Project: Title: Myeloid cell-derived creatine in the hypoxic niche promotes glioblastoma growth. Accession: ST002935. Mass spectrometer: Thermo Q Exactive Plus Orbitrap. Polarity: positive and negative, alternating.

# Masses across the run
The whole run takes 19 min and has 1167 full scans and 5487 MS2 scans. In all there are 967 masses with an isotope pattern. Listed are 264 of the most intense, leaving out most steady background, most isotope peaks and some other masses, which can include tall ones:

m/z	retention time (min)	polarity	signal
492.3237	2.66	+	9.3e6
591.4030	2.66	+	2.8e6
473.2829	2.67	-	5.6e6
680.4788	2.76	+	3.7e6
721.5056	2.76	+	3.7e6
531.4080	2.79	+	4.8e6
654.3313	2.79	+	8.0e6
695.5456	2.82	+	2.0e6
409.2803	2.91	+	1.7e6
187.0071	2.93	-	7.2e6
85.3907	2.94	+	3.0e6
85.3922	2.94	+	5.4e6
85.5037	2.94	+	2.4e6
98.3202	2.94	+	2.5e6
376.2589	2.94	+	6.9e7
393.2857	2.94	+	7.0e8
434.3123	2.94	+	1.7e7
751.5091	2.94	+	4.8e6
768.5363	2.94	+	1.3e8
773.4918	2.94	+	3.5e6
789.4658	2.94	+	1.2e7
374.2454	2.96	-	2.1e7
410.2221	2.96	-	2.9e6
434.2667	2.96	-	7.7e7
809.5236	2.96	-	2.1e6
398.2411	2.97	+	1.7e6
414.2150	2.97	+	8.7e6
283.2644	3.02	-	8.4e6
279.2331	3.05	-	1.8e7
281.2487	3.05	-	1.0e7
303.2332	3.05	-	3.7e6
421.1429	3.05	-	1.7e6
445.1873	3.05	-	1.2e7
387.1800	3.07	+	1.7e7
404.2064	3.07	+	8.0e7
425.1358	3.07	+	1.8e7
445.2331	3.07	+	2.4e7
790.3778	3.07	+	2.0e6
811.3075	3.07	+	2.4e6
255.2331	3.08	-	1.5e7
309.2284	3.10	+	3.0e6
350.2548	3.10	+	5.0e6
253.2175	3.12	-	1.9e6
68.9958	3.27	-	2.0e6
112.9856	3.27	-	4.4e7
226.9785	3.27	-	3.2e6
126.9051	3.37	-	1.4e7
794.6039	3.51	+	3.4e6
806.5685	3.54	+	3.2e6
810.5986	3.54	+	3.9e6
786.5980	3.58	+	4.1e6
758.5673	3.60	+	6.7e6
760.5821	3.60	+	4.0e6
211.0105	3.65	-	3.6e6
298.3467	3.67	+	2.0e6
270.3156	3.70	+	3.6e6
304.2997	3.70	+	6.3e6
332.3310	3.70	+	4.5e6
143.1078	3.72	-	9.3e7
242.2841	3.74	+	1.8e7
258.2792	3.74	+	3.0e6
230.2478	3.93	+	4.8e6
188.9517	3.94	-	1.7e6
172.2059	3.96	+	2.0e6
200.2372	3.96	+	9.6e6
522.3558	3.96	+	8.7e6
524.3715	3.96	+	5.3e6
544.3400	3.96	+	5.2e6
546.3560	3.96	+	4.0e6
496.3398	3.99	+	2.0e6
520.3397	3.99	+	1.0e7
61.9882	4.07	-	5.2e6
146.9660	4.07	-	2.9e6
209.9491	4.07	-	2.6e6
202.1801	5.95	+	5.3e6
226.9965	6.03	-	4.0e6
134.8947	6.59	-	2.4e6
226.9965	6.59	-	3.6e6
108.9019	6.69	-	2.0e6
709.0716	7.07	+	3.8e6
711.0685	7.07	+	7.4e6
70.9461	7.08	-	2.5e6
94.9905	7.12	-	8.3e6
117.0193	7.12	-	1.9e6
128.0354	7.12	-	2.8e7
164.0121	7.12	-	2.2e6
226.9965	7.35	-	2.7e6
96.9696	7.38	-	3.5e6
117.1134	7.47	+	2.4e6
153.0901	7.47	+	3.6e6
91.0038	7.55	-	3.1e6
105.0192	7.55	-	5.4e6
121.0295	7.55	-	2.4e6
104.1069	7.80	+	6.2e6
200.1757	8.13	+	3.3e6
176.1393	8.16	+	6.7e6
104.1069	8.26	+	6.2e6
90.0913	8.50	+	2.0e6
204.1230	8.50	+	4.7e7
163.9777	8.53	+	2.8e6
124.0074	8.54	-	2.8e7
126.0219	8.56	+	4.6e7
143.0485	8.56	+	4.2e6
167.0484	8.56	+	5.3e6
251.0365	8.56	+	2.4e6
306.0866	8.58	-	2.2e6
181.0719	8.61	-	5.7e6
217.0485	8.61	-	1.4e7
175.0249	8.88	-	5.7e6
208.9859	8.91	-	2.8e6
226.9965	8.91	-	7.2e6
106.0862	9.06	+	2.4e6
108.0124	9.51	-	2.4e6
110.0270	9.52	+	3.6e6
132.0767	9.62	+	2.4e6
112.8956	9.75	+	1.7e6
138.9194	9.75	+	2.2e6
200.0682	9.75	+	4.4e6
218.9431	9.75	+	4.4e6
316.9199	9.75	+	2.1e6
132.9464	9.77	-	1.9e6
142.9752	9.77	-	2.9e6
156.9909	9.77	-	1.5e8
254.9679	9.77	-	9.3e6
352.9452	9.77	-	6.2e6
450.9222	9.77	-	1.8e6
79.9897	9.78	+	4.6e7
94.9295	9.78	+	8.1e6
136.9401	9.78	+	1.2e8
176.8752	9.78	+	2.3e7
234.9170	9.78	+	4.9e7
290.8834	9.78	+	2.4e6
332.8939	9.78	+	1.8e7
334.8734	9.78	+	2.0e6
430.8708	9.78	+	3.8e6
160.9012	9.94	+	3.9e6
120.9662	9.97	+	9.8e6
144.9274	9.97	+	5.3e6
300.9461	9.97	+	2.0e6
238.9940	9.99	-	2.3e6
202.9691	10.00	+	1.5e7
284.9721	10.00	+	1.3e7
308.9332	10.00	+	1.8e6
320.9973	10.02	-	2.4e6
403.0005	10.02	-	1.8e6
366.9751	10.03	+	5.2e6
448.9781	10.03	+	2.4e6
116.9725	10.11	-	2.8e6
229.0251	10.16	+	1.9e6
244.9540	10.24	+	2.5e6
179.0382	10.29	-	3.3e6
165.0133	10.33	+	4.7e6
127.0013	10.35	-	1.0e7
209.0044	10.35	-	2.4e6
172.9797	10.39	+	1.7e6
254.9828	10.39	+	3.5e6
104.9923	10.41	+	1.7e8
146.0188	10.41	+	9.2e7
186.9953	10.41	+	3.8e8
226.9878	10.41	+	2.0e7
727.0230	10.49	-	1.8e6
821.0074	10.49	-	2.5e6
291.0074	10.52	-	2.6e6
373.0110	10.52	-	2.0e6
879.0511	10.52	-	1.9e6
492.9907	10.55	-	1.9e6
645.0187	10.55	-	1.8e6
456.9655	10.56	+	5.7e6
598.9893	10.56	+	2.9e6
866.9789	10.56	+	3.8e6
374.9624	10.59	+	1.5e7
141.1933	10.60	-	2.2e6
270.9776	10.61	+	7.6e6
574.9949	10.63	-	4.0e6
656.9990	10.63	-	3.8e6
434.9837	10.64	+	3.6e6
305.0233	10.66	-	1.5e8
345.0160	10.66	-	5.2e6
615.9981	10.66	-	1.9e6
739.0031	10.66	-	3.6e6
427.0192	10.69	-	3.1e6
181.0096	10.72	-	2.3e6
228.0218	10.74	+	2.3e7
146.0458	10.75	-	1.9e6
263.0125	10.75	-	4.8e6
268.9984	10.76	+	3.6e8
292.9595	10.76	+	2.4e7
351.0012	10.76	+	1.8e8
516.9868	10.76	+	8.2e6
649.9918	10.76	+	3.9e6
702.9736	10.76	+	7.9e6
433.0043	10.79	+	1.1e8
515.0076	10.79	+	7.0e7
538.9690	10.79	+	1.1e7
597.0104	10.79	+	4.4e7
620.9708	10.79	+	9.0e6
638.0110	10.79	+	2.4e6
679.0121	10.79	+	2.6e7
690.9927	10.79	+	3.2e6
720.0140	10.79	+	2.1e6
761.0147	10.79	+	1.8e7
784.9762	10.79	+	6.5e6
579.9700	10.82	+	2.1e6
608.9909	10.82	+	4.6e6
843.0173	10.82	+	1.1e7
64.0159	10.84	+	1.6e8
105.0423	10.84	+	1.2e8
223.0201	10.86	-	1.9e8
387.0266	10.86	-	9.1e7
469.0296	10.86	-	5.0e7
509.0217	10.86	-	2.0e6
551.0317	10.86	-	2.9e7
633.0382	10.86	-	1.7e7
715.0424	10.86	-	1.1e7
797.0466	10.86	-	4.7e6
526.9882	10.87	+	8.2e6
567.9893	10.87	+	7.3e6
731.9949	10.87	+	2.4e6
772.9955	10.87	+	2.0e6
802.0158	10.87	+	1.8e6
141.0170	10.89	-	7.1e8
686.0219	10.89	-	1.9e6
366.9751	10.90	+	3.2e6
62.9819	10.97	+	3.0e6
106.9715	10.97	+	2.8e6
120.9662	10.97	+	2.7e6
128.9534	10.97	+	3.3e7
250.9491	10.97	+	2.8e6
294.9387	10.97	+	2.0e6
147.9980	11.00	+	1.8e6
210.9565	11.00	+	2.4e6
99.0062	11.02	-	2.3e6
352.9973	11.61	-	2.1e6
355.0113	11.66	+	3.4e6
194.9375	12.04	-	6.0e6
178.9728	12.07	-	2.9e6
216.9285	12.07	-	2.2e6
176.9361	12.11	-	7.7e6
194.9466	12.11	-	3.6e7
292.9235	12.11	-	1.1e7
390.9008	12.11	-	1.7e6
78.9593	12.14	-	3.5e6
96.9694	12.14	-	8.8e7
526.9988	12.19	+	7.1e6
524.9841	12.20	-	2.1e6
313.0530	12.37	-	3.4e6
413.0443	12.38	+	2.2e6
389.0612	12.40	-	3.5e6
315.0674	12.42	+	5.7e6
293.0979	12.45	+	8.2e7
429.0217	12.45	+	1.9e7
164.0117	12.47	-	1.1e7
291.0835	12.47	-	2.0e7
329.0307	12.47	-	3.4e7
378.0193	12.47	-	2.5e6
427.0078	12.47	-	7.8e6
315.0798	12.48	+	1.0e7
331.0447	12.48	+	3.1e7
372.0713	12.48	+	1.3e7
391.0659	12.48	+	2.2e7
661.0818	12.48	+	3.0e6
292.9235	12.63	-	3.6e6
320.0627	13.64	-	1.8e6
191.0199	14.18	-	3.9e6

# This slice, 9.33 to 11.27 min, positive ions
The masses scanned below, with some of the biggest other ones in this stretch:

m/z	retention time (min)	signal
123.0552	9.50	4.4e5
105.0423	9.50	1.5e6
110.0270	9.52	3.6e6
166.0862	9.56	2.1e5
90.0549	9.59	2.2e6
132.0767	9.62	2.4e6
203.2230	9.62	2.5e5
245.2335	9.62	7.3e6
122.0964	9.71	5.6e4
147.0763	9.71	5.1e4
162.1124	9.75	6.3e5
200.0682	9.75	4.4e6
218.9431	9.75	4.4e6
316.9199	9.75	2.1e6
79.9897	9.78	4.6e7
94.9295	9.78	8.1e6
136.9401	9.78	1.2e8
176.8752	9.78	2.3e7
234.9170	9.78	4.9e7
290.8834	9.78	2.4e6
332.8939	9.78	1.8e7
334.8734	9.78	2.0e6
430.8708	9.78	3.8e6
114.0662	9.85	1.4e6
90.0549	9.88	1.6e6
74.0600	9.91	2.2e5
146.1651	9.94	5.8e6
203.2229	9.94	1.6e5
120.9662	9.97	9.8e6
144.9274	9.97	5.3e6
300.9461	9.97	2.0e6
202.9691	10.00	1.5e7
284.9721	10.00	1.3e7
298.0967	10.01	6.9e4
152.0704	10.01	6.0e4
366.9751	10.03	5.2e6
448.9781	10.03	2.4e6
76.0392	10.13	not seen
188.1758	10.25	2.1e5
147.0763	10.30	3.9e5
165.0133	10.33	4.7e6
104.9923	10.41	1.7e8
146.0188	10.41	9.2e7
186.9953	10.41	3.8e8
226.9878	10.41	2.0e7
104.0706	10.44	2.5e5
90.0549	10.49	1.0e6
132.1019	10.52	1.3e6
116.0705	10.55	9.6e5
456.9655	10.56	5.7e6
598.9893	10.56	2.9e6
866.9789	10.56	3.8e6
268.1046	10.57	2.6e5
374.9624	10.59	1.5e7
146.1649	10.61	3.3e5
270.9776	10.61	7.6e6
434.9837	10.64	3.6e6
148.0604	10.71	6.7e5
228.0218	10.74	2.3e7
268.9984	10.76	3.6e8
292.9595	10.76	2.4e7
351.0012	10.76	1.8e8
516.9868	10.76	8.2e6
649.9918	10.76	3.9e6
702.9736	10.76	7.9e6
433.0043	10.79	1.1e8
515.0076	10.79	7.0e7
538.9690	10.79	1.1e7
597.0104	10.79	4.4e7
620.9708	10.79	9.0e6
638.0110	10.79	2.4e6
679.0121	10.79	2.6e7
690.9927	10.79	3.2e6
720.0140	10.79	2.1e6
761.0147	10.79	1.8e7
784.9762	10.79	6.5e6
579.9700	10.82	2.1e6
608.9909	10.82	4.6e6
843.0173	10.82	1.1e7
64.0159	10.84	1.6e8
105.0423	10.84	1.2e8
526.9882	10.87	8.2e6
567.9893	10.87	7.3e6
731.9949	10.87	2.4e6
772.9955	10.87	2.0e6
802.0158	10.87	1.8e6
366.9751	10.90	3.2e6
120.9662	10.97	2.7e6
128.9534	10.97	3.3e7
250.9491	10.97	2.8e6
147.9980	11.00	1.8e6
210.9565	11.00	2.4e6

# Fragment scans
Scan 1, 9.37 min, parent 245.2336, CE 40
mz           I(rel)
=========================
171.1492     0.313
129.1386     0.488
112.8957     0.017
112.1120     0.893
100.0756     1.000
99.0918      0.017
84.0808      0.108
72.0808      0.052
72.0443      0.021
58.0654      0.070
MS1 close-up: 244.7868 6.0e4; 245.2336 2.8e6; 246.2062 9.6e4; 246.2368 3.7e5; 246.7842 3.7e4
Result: Level 2: N1-acetylspermine | C12H28N4O | [M+H]+ | CC(=O)NCCCNCCCCNCCCN.
Peaks:
m/z 171.1492 C9H19N2O+ from *CCCCNCCCNC(C)=O
m/z 129.1386 C7H17N2+ from *CCCCNCCCN
m/z 112.1120 C7H14N+
m/z 100.0756 C5H10NO+ from *CCCNC(C)=O
m/z 84.0808 C5H10N+
m/z 72.0443 C3H6NO+
m/z 58.0654 C3H8N+

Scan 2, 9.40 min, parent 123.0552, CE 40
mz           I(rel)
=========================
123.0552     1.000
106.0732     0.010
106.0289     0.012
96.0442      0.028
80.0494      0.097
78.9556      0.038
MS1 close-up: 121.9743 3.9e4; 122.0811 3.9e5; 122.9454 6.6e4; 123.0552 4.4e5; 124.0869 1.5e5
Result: C6H7N2O+; most likely C6H6N2O as [M+H]+. No structure assigned. Confidence 0.84.
Possible structures for C6H6N2O [M+H]+ (probability):
Nicotinamide, NC(=O)c1cccnc1 (0.48)
Isonicotinamide, NC(=O)c1ccncc1 (0.09)
something else (0.43)
Peaks:
m/z 123.0552 C6H7N2O+ precursor
m/z 106.0289 C6H4NO+ (loss of NH3)
m/z 96.0442 C5H6NO+ (loss of HCN)
m/z 80.0494 C5H6N+ (loss of HNCO)

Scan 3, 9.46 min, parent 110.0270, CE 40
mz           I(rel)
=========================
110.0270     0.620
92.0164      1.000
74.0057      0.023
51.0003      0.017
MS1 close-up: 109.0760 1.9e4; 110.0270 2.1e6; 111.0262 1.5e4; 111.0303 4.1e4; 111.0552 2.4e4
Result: Tentatively Hypotaurine, NCCS(=O)O (C2H7NO2S, [M+H]+). Confidence 0.54.
Possible structures for C2H7NO2S [M+H]+ (probability):
Hypotaurine, NCCS(=O)O (0.54)
2-amino-1-sulfanylethane-1,1-diol, NCC(O)(O)S (0.06)
CC=S(N)(=O)O (0.05)
something else (0.35)
Peaks:
m/z 110.0270 C2H8NO2S+ precursor
m/z 92.0164 C2H6NOS+ (loss of H2O)

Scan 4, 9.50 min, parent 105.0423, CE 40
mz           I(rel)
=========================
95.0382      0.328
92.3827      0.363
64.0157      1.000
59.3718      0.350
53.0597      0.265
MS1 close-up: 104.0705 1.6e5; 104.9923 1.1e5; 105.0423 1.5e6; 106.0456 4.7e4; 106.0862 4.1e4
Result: Best ion formula, uncertain: C4H6N2Na+. Some main peaks are unassigned, so the spectrum may be mixed.

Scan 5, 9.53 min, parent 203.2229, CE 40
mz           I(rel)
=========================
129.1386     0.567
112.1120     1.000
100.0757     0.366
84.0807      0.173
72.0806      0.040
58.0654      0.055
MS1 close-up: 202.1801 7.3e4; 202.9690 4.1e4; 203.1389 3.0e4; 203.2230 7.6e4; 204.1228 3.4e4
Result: Composition C10H27N4+; not identified further.

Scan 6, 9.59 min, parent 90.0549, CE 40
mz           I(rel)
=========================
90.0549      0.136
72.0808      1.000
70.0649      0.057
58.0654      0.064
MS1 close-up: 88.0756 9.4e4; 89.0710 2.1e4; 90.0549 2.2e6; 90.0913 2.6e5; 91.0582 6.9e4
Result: Best ion formula, uncertain: C3H8NO2+. Some main peaks are unassigned, so the spectrum may be mixed.

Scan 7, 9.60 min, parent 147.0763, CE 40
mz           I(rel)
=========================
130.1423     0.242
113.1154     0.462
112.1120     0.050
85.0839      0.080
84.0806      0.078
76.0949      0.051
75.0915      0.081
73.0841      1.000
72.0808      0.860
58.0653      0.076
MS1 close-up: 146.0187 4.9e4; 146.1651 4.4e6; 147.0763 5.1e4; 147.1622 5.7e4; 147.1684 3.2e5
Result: Composition C5H11N2O3+; not identified further. Some main peaks are unassigned, so the spectrum may be mixed. The spectrum may be mixed.

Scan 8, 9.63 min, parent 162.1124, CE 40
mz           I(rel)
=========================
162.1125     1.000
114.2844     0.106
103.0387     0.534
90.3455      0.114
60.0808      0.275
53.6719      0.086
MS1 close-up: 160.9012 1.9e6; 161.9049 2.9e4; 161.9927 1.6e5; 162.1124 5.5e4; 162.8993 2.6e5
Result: Composition C7H16NO3+; not identified further. A better scan would help confirm this. Confidence 0.98. The spectrum may be mixed.
Peaks:
m/z 162.1125 C7H16NO3+ precursor
m/z 103.0387 C4H7O3+ (loss of C3H9N)
m/z 60.0808 C3H10N+

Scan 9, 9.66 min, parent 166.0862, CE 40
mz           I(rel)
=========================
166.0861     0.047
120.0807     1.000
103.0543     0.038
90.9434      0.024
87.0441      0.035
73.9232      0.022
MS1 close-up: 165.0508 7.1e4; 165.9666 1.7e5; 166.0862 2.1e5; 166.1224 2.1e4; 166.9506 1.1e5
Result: C9H12NO2+; most likely C9H11NO2 as [M+H]+. No structure assigned. Confidence 0.89.
Possible structures for C9H11NO2 [M+H]+ (probability):
Phenylalanine, NC(Cc1ccccc1)C(=O)O (0.33)
Atrolactamide, CC(O)(C(N)=O)c1ccccc1 (0.03)
something else (0.64)
Peaks:
m/z 166.0861 C9H12NO2+ precursor
m/z 120.0807 C8H10N+ (loss of CH2O2)

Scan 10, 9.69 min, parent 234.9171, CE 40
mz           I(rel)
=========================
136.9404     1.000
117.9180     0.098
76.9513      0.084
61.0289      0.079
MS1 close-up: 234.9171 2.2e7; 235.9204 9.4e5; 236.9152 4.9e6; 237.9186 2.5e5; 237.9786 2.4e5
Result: Reads as inorganic or metal-containing ion. Confidence 0.65.

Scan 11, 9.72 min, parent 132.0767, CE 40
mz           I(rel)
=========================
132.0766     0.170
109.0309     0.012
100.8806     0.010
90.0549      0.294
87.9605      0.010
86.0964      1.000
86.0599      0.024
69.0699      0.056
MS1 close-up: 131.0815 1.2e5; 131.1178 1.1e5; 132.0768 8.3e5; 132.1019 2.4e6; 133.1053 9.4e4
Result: Composition C4H10N3O2+; not identified further. Some main peaks are unassigned, so the spectrum may be mixed. The spectrum may be mixed.

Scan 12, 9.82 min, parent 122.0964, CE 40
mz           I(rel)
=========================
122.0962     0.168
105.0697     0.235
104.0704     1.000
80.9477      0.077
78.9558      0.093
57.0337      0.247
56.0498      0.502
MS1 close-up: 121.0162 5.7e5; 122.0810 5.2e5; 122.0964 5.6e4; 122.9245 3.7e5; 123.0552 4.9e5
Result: Composition C8H12N+; not identified further. The spectrum may be mixed.

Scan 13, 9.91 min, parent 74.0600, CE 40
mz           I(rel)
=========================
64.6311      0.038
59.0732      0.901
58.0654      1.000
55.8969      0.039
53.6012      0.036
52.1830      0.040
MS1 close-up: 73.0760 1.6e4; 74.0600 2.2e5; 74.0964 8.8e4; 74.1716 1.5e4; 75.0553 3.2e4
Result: Composition C3H8NO+; not identified further.

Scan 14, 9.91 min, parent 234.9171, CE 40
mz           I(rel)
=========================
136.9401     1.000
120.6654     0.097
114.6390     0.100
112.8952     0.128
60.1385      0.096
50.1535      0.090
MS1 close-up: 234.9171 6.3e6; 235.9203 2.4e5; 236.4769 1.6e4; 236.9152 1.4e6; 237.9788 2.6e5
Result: Likely salt cluster ion: C2H6O6PK2+. Confidence 0.97.

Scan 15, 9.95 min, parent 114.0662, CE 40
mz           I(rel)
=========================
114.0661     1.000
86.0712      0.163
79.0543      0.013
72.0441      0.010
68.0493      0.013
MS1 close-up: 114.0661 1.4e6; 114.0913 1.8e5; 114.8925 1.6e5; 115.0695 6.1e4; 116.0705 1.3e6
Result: C4H8N3O+; most likely C4H7N3O as [M+H]+. No structure assigned. Confidence 0.89.
Possible structures for C4H7N3O [M+H]+ (probability):
Creatinine, Cn1cc(O)nc1N (0.14)
something else (0.86)
Peaks:
m/z 114.0661 C4H8N3O+ precursor
m/z 86.0712 C3H8N3+ (loss of CO)
m/z 72.0441 C3H6NO+ (loss of CH2N2)

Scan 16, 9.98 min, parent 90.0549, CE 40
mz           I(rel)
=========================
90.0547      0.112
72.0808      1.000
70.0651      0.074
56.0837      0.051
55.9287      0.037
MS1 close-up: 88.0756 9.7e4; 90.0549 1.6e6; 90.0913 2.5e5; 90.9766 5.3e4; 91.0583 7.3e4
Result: Composition C3H8NO2+; not identified further. Some main peaks are unassigned, so the spectrum may be mixed.

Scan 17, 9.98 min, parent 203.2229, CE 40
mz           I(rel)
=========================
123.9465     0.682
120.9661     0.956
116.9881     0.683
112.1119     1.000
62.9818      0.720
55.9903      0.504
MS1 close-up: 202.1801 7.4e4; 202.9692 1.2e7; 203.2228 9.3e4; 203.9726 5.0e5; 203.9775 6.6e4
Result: Composition C10H27N4+; not identified further. A better scan would help confirm this. Some main peaks are unassigned, so the spectrum may be mixed. The spectrum may be mixed.

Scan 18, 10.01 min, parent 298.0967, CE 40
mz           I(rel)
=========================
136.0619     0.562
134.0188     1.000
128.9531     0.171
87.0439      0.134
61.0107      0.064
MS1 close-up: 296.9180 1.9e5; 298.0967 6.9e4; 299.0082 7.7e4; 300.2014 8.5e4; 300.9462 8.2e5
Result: Tentatively 5'-methylthioadenosine, CSCC1OC(n2cnc3c(N)ncnc32)C(O)C1O or a related isomer (C11H15N5O3S, [M+H]+). Confidence 0.52.
Possible structures for C11H15N5O3S [M+H]+ (probability):
5'-methylthioadenosine, CSCC1OC(n2cnc3c(N)ncnc32)C(O)C1O (0.30)
something else (0.70)
Peaks:
m/z 136.0619 C5H6N5+
m/z 134.0188 C8H6S+•
m/z 87.0439 C4H7O2+
m/z 61.0107 C2H5S+

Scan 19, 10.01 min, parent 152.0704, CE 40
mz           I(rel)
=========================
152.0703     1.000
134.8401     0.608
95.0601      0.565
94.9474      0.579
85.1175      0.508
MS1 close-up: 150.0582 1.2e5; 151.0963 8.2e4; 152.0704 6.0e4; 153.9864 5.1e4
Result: Best ion formula, uncertain: C8H10NO2+.

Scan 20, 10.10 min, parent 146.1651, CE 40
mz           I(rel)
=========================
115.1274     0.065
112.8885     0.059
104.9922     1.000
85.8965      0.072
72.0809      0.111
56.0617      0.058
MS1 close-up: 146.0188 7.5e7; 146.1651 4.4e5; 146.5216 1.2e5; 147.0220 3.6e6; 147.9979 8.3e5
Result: Composition C7H20N3+; not identified further. A better scan would help confirm this. Some main peaks are unassigned, so the spectrum may be mixed. The spectrum may be mixed.

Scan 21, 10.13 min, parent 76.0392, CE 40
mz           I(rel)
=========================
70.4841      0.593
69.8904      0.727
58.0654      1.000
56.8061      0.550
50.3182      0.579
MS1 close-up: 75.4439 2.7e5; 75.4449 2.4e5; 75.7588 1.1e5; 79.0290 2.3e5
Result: Composition C2H6NO2+; not identified further. A better scan would help confirm this. Some main peaks are unassigned, so the spectrum may be mixed.

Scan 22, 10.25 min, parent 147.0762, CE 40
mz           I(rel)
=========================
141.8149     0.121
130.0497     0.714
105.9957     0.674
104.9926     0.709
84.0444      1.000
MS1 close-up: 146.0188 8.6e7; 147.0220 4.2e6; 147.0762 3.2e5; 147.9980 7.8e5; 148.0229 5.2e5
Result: Tentatively Glutamine, NC(=O)CCC(N)C(=O)O (C5H10N2O3, [M+H]+). Confidence 0.63. Class: Carboxylic acids and derivatives. A better scan would help confirm this. The spectrum may be mixed.
Possible structures for C5H10N2O3 [M+H]+ (probability):
Glutamine, NC(=O)CCC(N)C(=O)O (0.63)
something else (0.37)
Peaks:
m/z 130.0497 C5H8NO3+ (loss of NH3)
m/z 84.0444 C4H6NO+ (loss of CH5NO2)

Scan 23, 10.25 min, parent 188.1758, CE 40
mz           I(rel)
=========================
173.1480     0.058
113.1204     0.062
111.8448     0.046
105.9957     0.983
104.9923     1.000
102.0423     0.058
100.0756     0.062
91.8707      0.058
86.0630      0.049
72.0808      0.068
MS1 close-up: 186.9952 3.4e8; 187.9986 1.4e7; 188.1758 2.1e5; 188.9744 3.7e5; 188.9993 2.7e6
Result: Best ion formula, uncertain: C9H22N3O+. Some main peaks are unassigned, so the spectrum may be mixed. The spectrum may be mixed.

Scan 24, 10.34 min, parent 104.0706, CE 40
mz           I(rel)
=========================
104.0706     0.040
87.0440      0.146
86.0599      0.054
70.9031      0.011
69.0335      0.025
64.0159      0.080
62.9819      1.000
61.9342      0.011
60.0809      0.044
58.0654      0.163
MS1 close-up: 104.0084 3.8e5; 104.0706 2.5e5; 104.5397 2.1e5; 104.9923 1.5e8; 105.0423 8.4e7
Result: C4H10NO2+; most likely C4H9NO2 as [M+H]+. No structure assigned. Some main peaks are unassigned, so the spectrum may be mixed. The spectrum may be mixed.

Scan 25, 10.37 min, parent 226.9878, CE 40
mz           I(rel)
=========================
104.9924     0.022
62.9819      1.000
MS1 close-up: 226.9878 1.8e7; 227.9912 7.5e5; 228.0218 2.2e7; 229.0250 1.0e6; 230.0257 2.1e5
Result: Likely salt cluster ion: C4H7O5Na4+. Confidence 0.97.

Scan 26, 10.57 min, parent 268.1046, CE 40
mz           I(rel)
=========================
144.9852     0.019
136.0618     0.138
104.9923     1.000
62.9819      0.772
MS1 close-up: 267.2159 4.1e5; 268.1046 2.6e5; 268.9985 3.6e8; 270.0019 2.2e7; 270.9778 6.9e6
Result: [M+H]+ of C10H13N5O4; probably Adenosine, Nc1ncnc2c1ncn2C1OC(CO)C(O)C1O or a near isomer. Confidence 0.79.
Possible structures for C10H13N5O4 [M+H]+ (probability):
Adenosine, Nc1ncnc2c1ncn2C1OC(CO)C(O)C1O (0.36)
something else (0.64)
Peaks:
m/z 136.0618 C5H6N5+

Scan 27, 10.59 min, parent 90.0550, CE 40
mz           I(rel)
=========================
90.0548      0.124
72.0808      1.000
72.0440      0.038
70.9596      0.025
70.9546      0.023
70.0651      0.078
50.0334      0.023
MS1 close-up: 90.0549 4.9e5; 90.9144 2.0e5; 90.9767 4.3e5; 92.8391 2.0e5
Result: Composition C3H8NO2+; not identified further. Some main peaks are unassigned, so the spectrum may be mixed.

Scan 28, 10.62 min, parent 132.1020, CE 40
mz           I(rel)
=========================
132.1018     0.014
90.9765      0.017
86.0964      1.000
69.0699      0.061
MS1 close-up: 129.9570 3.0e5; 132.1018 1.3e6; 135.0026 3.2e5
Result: C6H14NO2+; most likely C6H13NO2 as [M+H]+. No structure assigned. Confidence 0.99.
Possible structures for C6H13NO2 [M+H]+ (probability):
Isoleucine, CCC(C)C(N)C(=O)O (0.28)
Leucine, CC(C)CC(N)C(=O)O (0.08)
Norleucine, CCCCC(N)C(=O)O (0.06)
something else (0.58)
Peaks:
m/z 132.1018 C6H14NO2+ precursor
m/z 86.0964 C5H12N+ (loss of CH2O2)
m/z 69.0699 C5H9+ (loss of CH5NO2)

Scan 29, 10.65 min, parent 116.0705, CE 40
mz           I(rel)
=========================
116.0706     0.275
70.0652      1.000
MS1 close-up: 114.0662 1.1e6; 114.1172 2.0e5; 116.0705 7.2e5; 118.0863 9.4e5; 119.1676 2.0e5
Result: Composition C5H10NO2+; not identified further. A better scan would help confirm this. Confidence 0.98.
Peaks:
m/z 116.0706 C5H10NO2+ precursor
m/z 70.0652 C4H8N+ (loss of CH2O2)

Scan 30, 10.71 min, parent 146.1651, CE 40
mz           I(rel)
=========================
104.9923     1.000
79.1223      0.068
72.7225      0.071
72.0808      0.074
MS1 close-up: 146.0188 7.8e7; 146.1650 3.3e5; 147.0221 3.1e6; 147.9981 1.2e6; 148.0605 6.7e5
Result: Composition C7H20N3+; not identified further. A better scan would help confirm this. Some main peaks are unassigned, so the spectrum may be mixed. The spectrum may be mixed.

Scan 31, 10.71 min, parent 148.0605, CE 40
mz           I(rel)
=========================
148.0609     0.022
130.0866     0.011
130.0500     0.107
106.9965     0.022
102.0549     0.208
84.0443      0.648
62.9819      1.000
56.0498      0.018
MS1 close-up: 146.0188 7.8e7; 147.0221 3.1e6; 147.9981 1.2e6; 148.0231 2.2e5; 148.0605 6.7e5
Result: Composition C5H10NO4+; not identified further. Some main peaks are unassigned, so the spectrum may be mixed. The spectrum may be mixed.

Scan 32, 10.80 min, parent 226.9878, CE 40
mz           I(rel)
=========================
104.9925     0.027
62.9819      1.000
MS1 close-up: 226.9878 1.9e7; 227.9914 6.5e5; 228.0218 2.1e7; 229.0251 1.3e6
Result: Likely salt cluster ion: C4H7O5Na4+. Confidence 0.97.

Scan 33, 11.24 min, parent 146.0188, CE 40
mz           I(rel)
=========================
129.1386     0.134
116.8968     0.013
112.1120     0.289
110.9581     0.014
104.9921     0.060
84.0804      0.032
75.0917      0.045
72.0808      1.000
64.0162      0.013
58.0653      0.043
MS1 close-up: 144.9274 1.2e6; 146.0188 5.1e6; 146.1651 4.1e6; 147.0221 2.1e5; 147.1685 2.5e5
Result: No confident match or formula.

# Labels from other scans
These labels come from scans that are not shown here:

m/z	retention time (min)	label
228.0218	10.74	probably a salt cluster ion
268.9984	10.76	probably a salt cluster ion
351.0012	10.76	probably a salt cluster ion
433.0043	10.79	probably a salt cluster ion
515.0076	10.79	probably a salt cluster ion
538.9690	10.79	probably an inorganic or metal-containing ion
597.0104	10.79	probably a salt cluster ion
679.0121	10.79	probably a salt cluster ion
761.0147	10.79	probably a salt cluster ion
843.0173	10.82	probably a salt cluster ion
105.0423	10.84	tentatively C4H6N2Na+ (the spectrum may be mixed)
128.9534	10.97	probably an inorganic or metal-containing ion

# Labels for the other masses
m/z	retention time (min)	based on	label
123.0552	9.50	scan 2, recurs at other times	probably C6H6N2O [M+H]+ (perhaps background, or a peak's tail)
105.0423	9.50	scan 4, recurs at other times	tentatively C4H6N2Na+ (the spectrum may be mixed) (perhaps background, or a peak's tail)
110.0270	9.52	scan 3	tentatively Hypotaurine, C2H7NO2S [M+H]+
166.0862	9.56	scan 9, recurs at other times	probably C9H11NO2 [M+H]+ (perhaps background, or a peak's tail)
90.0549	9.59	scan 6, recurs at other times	tentatively C3H8NO2+ (the spectrum may be mixed) (perhaps background, or a peak's tail)
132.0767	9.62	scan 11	probably C4H10N3O2+ (the spectrum may be mixed)
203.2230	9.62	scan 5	probably C10H27N4+
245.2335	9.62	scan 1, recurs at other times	putatively N1-acetylspermine, C12H28N4O [M+H]+ (perhaps background, or a peak's tail)
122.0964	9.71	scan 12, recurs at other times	probably C8H12N+ (the spectrum may be mixed) (perhaps background, or a peak's tail)
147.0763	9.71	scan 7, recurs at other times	probably C5H11N2O3+ (the spectrum may be mixed) (perhaps background, or a peak's tail)
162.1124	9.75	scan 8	probably C7H16NO3+ (the spectrum may be mixed)
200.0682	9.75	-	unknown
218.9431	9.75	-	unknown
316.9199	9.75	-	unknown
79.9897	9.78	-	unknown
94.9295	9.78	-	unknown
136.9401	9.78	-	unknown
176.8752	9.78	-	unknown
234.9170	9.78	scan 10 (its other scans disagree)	probably an inorganic or metal-containing ion
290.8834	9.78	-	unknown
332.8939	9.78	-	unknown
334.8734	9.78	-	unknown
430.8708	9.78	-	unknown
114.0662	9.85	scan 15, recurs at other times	probably C4H7N3O [M+H]+ (perhaps background, or a peak's tail)
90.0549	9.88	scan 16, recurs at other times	probably C3H8NO2+ (the spectrum may be mixed) (perhaps background, or a peak's tail)
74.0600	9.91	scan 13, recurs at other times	probably C3H8NO+ (perhaps background, or a peak's tail)
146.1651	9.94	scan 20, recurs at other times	probably C7H20N3+ (the spectrum may be mixed) (perhaps background, or a peak's tail)
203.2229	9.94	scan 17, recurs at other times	probably C10H27N4+ (the spectrum may be mixed) (perhaps background, or a peak's tail)
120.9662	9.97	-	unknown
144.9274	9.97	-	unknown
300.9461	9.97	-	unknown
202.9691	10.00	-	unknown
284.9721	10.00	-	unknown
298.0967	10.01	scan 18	tentatively 5'-methylthioadenosine or an isomer, C11H15N5O3S [M+H]+
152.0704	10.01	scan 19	tentatively C8H10NO2+
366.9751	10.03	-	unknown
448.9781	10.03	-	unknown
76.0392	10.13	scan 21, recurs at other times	probably C2H6NO2+ (the spectrum may be mixed) (not in the survey scan, so doubtful) (perhaps background, or a peak's tail)
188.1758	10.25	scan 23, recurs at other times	tentatively C9H22N3O+ (the spectrum may be mixed) (perhaps background, or a peak's tail)
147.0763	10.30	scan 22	tentatively Glutamine, C5H10N2O3 [M+H]+ (the spectrum may be mixed)
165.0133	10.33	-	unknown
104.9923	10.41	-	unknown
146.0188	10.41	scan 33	unknown
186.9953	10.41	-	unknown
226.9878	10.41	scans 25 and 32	probably a salt cluster ion
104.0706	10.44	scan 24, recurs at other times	probably C4H9NO2 [M+H]+ (the spectrum may be mixed) (perhaps background, or a peak's tail)
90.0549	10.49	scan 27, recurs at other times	probably C3H8NO2+ (the spectrum may be mixed) (perhaps background, or a peak's tail)
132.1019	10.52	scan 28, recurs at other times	probably C6H13NO2 [M+H]+ (perhaps background, or a peak's tail)
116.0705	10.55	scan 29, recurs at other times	probably C5H10NO2+ (perhaps background, or a peak's tail)
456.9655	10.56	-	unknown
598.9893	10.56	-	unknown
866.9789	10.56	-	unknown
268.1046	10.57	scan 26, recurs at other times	likely Adenosine or an isomer, C10H13N5O4 [M+H]+ (perhaps background, or a peak's tail)
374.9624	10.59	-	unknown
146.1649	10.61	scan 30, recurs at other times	probably C7H20N3+ (the spectrum may be mixed) (perhaps background, or a peak's tail)
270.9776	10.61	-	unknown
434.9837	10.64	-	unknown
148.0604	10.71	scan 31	probably C5H10NO4+ (the spectrum may be mixed)
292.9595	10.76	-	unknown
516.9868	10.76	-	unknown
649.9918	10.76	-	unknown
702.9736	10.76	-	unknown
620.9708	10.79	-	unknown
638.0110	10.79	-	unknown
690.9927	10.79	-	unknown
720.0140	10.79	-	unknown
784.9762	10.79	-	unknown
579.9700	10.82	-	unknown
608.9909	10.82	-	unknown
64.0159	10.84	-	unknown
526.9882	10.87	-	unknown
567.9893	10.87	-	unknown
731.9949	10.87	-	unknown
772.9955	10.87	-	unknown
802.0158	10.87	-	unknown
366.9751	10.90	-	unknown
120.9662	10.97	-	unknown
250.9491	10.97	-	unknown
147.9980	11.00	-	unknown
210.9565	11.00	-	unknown